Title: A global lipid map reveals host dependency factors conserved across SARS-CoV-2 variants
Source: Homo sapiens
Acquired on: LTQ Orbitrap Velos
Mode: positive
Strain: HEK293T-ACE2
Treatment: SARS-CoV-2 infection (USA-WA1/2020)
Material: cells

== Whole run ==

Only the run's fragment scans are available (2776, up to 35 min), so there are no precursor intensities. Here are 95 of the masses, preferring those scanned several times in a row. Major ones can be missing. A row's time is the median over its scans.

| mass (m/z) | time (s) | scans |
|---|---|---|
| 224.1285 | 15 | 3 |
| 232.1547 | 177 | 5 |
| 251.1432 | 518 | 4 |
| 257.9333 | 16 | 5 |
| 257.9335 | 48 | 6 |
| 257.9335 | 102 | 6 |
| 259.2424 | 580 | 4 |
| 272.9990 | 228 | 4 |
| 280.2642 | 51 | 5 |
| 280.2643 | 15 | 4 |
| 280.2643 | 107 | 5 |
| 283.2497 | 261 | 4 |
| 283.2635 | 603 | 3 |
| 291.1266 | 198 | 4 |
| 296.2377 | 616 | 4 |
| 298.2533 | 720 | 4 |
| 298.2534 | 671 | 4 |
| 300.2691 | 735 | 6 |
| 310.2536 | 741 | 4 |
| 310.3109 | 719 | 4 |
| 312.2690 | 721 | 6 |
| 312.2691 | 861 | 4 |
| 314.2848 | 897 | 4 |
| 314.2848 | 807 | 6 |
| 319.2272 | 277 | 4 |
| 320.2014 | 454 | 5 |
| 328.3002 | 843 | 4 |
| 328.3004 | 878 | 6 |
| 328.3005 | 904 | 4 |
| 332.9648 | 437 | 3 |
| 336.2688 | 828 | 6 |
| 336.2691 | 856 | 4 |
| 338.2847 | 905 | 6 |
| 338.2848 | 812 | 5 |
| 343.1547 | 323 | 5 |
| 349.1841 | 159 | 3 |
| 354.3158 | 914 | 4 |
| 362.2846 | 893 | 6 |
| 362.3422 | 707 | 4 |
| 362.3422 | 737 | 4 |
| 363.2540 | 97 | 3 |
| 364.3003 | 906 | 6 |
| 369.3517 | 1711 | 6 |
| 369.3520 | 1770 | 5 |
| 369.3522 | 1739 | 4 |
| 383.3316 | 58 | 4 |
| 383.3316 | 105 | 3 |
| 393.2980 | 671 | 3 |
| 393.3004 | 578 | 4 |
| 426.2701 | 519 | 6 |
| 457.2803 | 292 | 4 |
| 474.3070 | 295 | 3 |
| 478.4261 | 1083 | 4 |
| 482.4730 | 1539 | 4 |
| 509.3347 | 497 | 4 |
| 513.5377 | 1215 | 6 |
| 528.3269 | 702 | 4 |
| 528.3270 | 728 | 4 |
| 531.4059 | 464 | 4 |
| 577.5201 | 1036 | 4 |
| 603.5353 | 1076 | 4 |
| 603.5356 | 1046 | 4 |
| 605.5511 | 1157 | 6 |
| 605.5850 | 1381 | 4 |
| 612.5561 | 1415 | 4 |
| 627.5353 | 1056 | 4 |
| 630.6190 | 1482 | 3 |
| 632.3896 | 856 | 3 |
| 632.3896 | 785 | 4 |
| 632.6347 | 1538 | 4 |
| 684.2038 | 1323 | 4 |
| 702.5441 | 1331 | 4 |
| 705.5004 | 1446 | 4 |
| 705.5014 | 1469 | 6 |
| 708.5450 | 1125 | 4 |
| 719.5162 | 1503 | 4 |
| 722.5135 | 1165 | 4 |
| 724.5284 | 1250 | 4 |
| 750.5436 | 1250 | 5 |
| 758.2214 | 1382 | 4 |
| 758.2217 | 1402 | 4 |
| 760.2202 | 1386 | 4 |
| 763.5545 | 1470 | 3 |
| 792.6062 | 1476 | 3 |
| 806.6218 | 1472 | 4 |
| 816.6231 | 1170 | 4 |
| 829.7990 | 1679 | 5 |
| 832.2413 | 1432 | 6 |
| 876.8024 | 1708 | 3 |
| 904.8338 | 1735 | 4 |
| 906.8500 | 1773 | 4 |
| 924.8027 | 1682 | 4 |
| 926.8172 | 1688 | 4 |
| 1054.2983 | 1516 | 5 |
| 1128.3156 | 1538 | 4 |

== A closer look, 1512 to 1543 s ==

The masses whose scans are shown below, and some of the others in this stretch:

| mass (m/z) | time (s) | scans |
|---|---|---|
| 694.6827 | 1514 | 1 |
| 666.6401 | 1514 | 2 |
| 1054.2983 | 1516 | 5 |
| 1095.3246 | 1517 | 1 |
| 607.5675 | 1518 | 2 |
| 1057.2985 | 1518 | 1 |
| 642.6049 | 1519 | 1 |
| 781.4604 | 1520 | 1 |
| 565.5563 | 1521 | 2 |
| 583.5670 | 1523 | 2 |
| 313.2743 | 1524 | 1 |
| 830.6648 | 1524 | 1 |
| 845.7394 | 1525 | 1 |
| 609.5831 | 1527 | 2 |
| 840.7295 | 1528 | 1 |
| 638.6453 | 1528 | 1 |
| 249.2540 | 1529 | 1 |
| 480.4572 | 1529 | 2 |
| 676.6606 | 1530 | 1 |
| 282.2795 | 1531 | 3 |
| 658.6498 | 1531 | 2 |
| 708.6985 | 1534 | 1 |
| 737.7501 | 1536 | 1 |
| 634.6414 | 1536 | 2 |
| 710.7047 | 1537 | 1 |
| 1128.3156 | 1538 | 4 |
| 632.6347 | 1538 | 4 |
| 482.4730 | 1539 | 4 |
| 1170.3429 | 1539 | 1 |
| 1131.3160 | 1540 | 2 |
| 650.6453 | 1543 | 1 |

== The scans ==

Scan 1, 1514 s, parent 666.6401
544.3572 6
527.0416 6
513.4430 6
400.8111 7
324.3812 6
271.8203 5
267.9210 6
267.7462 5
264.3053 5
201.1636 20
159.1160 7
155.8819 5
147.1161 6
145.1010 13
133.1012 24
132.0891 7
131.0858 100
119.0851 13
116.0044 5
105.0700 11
Composition C42H84NO4+; not identified further. Confidence 0.91.
Peak formulas, by exact mass: 105.0700 C8H9+ | 119.0851 C9H11+ | 131.0858 C10H11+ | 133.1012 C10H13+ | 145.1010 C11H13+ | 201.1636 C15H21+

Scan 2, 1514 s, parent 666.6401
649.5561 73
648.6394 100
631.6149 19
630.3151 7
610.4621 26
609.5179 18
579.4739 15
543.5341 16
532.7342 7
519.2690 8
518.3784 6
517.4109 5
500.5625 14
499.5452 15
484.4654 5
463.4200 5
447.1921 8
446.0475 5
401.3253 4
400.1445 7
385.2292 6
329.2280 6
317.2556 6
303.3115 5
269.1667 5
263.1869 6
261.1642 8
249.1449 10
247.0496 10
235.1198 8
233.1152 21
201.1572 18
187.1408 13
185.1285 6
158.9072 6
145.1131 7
Ion formula probably C42H84NO4+.

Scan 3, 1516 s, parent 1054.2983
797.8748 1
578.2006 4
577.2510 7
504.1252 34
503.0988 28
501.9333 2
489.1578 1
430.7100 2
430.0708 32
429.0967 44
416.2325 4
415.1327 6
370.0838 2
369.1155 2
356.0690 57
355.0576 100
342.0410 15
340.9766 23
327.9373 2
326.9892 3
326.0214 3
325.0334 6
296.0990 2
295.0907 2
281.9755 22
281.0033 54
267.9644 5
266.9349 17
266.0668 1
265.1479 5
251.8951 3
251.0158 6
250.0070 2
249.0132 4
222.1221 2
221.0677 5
Reads as siloxane background ion. This scan alone may not settle the call. Confidence 0.93.

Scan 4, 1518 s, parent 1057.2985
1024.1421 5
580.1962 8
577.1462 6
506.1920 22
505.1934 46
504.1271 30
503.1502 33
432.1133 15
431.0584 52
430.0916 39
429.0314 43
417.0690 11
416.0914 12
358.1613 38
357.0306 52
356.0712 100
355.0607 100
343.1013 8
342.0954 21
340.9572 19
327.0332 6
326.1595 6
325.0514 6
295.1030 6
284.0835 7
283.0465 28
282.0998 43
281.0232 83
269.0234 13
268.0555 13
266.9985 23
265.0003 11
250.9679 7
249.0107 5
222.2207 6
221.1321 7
Reads as siloxane background ion. This scan alone may not settle the call. Confidence 0.93.

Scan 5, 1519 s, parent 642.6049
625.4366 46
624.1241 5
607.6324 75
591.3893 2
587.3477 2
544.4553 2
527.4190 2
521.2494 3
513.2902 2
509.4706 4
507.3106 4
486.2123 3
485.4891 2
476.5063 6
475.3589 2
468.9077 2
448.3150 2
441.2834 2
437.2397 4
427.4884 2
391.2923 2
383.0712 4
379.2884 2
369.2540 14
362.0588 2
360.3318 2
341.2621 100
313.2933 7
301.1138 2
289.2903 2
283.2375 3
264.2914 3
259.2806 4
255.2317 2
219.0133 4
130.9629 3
Composition C39H80NO5+; not identified further. This scan alone may not settle the call. Much of the strong signal is not assigned to this ion.

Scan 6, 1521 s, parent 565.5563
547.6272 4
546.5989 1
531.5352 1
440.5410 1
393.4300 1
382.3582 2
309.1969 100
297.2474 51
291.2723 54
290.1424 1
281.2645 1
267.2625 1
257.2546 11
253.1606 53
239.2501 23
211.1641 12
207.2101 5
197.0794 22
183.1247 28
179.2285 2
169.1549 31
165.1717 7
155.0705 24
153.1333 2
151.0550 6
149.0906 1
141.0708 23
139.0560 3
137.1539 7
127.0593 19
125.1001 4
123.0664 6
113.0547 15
Small ions: 155.0705 C8H11O3+, 151.0550 C12H7+, 123.0664 C5H7N4+. No confident formula. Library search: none.

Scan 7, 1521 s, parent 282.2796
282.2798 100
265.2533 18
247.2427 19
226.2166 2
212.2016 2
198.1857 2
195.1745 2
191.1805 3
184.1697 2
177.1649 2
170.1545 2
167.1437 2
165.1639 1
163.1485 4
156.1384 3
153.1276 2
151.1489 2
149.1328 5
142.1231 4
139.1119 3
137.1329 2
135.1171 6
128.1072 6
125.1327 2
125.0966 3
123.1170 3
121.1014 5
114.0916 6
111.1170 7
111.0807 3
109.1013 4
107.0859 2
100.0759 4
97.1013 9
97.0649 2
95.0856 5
C18H35NO, seen as [M+H]+: FA 18:1 amide. The chain is known only by its carbons and double bonds. Class: fatty acid amide.
Peak formulas, by exact mass: 95.0856 C7H11+ | 97.0649 C6H9O+ | 97.1013 C7H13+ | 100.0759 C5H10NO+ | 107.0859 C8H11+ | 109.1013 C8H13+ | 111.0807 C7H11O+ | 111.1170 C8H15+ | 114.0916 C6H12NO+ | 121.1014 C9H13+ | 123.1170 C9H15+ | 125.0966 C8H13O+ | 125.1327 C9H17+ | 128.1072 C7H14NO+ | 135.1171 C10H15+ | 137.1329 C10H17+ | 139.1119 C9H15O+ | 142.1231 C8H16NO+ | 149.1328 C11H17+ | 151.1489 C11H19+ | 153.1276 C10H17O+ | 156.1384 C9H18NO+ | 165.1639 C12H21+ | 167.1437 C11H19O+ | 170.1545 C10H20NO+ | 184.1697 C11H22NO+ loss of C7H14 | 195.1745 C13H23O+ loss of C5H13N | 198.1857 C12H24NO+ loss of C6H12 | 212.2016 C13H26NO+ loss of C5H10 | 226.2166 C14H28NO+ loss of C4H8 | 247.2427 C18H31+ loss of H2O + NH3 | 265.2533 C18H33O+ loss of NH3 | 282.2798 C18H36NO+ precursor

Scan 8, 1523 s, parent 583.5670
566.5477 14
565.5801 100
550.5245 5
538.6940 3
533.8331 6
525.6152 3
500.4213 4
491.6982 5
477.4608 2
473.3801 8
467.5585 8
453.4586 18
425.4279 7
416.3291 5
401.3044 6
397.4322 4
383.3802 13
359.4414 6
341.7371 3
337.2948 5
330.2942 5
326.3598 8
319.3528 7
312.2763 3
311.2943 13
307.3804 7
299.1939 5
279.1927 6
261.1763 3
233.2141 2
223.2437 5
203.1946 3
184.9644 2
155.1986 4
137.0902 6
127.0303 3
Composition C37H75O4+; not identified further. This scan alone may not settle the call.

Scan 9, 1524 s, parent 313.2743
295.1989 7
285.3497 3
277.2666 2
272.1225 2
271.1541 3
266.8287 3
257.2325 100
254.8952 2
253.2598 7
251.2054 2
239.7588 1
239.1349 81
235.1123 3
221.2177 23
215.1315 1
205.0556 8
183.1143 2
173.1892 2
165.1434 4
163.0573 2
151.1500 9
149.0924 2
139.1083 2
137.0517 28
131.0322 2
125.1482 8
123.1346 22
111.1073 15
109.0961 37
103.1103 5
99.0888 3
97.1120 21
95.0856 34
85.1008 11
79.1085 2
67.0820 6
Ion formula probably C19H37O3+. Much of the strong signal is not assigned to this ion.

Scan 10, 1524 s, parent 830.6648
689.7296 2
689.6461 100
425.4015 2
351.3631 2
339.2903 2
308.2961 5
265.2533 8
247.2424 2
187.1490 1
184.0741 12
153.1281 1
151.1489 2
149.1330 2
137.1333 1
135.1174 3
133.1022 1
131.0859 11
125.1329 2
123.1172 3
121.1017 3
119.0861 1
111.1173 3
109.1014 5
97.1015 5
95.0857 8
Composition C47H93NO8P+; not identified further. Confidence 0.99. Class: Glycerophospholipids.
Peak formulas, by exact mass: 95.0857 C7H11+ | 97.1015 C7H13+ | 109.1014 C8H13+ | 131.0859 C10H11+ | 184.0741 C5H15NO4P+ | 265.2533 C18H33O+ | 308.2961 C20H38NO+ | 689.6461 C45H85O4+

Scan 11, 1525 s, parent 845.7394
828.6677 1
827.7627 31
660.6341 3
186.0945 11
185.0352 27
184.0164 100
Ion formula probably C49H100N2O6P+. The selected precursor is its M+2 isotope peak. Confidence 0.66.

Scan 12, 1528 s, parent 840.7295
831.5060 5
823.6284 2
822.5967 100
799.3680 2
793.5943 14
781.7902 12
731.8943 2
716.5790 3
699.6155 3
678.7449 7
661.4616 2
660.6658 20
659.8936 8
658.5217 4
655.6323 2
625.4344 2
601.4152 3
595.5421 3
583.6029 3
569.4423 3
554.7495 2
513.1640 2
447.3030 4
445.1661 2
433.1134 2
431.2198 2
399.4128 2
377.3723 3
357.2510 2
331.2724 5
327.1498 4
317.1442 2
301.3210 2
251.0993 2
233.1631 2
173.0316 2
Ion formula probably C50H98NO8+. Much of the strong signal is not assigned to this ion.

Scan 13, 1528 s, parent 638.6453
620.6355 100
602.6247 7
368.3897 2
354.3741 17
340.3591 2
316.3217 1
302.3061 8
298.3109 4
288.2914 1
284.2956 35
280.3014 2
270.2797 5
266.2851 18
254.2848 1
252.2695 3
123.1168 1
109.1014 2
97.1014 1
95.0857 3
Probably Cer 41:0;O2, C41H83NO3, as [M+H]+. Confidence 0.82.
Peak formulas, by exact mass: 266.2851 C18H36N+ | 270.2797 C17H36NO+ | 284.2956 C18H38NO+ | 298.3109 C19H40NO+ | 302.3061 C18H40NO2+ | 354.3741 C23H48NO+ | 602.6247 C41H80NO+ loss of 2 H2O | 620.6355 C41H82NO2+ loss of H2O

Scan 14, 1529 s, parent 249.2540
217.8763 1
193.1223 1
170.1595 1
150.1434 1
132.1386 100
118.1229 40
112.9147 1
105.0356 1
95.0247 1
Small ions: 132.1386 C7H18NO+, 118.1229 C6H16NO+. No confident formula. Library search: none.

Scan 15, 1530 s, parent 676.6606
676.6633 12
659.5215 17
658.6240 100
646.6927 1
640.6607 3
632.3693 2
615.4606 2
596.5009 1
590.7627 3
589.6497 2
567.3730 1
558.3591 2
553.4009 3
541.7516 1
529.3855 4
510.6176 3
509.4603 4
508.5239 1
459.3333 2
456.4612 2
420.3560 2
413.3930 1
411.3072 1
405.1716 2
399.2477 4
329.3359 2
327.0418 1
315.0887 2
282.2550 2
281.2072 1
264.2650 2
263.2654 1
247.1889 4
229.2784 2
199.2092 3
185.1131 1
Ion formula probably C44H86NO3+. This scan alone may not settle the call.

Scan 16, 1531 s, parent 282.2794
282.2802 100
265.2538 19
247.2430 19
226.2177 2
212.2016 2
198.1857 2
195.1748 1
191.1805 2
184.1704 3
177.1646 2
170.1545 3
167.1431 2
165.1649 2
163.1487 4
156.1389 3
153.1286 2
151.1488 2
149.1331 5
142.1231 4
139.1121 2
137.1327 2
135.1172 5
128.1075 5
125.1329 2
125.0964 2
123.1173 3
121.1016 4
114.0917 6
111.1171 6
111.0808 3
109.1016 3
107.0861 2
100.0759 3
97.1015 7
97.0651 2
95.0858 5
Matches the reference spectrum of FA 18:1 amide: C18H35NO, ion [M+H]+. Class: fatty acid amide.
Peak formulas, by exact mass: 95.0858 C7H11+ | 97.0651 C6H9O+ | 97.1015 C7H13+ | 100.0759 C5H10NO+ | 107.0861 C8H11+ | 109.1016 C8H13+ | 111.0808 C7H11O+ | 111.1171 C8H15+ | 114.0917 C6H12NO+ | 121.1016 C9H13+ | 123.1173 C9H15+ | 125.0964 C8H13O+ | 125.1329 C9H17+ | 128.1075 C7H14NO+ | 135.1172 C10H15+ | 137.1327 C10H17+ | 139.1121 C9H15O+ | 142.1231 C8H16NO+ | 149.1331 C11H17+ | 151.1488 C11H19+ | 153.1286 C10H17O+ | 156.1389 C9H18NO+ | 165.1649 C12H21+ | 167.1431 C11H19O+ | 170.1545 C10H20NO+ | 184.1704 C11H22NO+ loss of C7H14 | 195.1748 C13H23O+ loss of C5H13N | 198.1857 C12H24NO+ loss of C6H12 | 212.2016 C13H26NO+ loss of C5H10 | 226.2177 C14H28NO+ loss of C4H8 | 247.2430 C18H31+ loss of H2O + NH3 | 265.2538 C18H33O+ loss of NH3 | 282.2802 C18H36NO+ precursor

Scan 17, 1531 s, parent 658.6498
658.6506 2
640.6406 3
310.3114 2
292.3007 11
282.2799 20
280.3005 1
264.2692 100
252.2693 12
Lipid: Cer 18:1;O2/26:1 (C44H85NO3, [M+H-H2O]+).
Peak formulas, by exact mass: 252.2693 C17H34N+ | 264.2692 C18H34N+ | 282.2799 C18H36NO+ | 292.3007 C20H38N+ | 658.6506 C44H84NO2+ precursor

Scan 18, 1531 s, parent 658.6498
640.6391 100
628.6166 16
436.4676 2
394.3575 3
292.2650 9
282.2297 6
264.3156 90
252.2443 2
Ion formula probably C44H84NO2+. Confidence 0.65.
Peak formulas, by exact mass: 292.2650 C19H34NO+ | 628.6166 C43H80O2+• | 640.6391 C44H82NO+ loss of H2O

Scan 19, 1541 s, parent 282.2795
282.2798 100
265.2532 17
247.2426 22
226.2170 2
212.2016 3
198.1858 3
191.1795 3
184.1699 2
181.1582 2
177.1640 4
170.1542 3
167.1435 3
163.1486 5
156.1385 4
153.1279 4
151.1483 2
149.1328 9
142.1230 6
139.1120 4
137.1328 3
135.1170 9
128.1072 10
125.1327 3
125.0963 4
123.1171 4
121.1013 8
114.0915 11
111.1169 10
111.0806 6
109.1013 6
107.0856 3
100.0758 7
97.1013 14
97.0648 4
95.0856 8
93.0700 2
C18H35NO, seen as [M+H]+: FA 18:1 amide. Compound class: fatty acid amide.
Peak formulas, by exact mass: 93.0700 C7H9+ | 95.0856 C7H11+ | 97.0648 C6H9O+ | 97.1013 C7H13+ | 100.0758 C5H10NO+ | 107.0856 C8H11+ | 109.1013 C8H13+ | 111.0806 C7H11O+ | 111.1169 C8H15+ | 114.0915 C6H12NO+ | 121.1013 C9H13+ | 123.1171 C9H15+ | 125.0963 C8H13O+ | 125.1327 C9H17+ | 128.1072 C7H14NO+ | 135.1170 C10H15+ | 137.1328 C10H17+ | 139.1120 C9H15O+ | 142.1230 C8H16NO+ | 149.1328 C11H17+ | 151.1483 C11H19+ | 153.1279 C10H17O+ | 156.1385 C9H18NO+ | 167.1435 C11H19O+ | 170.1542 C10H20NO+ | 181.1582 C12H21O+ | 184.1699 C11H22NO+ loss of C7H14 | 198.1858 C12H24NO+ loss of C6H12 | 212.2016 C13H26NO+ loss of C5H10 | 226.2170 C14H28NO+ loss of C4H8 | 247.2426 C18H31+ loss of H2O + NH3 | 265.2532 C18H33O+ loss of NH3 | 282.2798 C18H36NO+ precursor

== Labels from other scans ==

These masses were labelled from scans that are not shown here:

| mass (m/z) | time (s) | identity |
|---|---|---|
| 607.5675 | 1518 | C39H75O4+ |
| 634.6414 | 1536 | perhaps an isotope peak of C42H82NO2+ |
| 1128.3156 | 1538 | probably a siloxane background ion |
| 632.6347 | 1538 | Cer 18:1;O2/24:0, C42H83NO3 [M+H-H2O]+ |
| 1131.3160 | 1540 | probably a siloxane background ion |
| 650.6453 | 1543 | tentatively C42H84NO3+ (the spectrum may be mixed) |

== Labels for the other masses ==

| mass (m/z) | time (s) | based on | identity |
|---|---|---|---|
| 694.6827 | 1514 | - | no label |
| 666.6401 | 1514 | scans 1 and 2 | C42H84NO4+ |
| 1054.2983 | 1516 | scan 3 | probably a siloxane background ion |
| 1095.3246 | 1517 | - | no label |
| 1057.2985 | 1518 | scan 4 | probably a siloxane background ion |
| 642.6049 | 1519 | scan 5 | probably C39H80NO5+ (the spectrum may be mixed) |
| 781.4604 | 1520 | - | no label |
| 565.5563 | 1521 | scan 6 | no label |
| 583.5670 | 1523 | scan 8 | probably C37H75O4+ |
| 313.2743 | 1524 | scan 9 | tentatively C19H37O3+ (the spectrum may be mixed) |
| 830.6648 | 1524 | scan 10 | C47H93NO8P+ |
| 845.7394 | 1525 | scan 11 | perhaps an isotope peak of C49H100N2O6P+ |
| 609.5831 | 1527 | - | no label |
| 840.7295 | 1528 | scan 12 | tentatively C50H98NO8+ (the spectrum may be mixed) |
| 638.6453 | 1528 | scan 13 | likely Cer 41:0;O2, C41H83NO3 [M+H]+ |
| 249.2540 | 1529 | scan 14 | no label |
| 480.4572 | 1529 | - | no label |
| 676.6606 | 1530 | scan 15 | tentatively C44H86NO3+ |
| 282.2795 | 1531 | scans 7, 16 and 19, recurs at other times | putatively FA 18:1 amide, C18H35NO [M+H]+, usually a lab contaminant (perhaps background, or a peak's tail) |
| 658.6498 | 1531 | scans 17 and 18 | Cer 18:1;O2/26:1, C44H85NO3 [M+H-H2O]+ |
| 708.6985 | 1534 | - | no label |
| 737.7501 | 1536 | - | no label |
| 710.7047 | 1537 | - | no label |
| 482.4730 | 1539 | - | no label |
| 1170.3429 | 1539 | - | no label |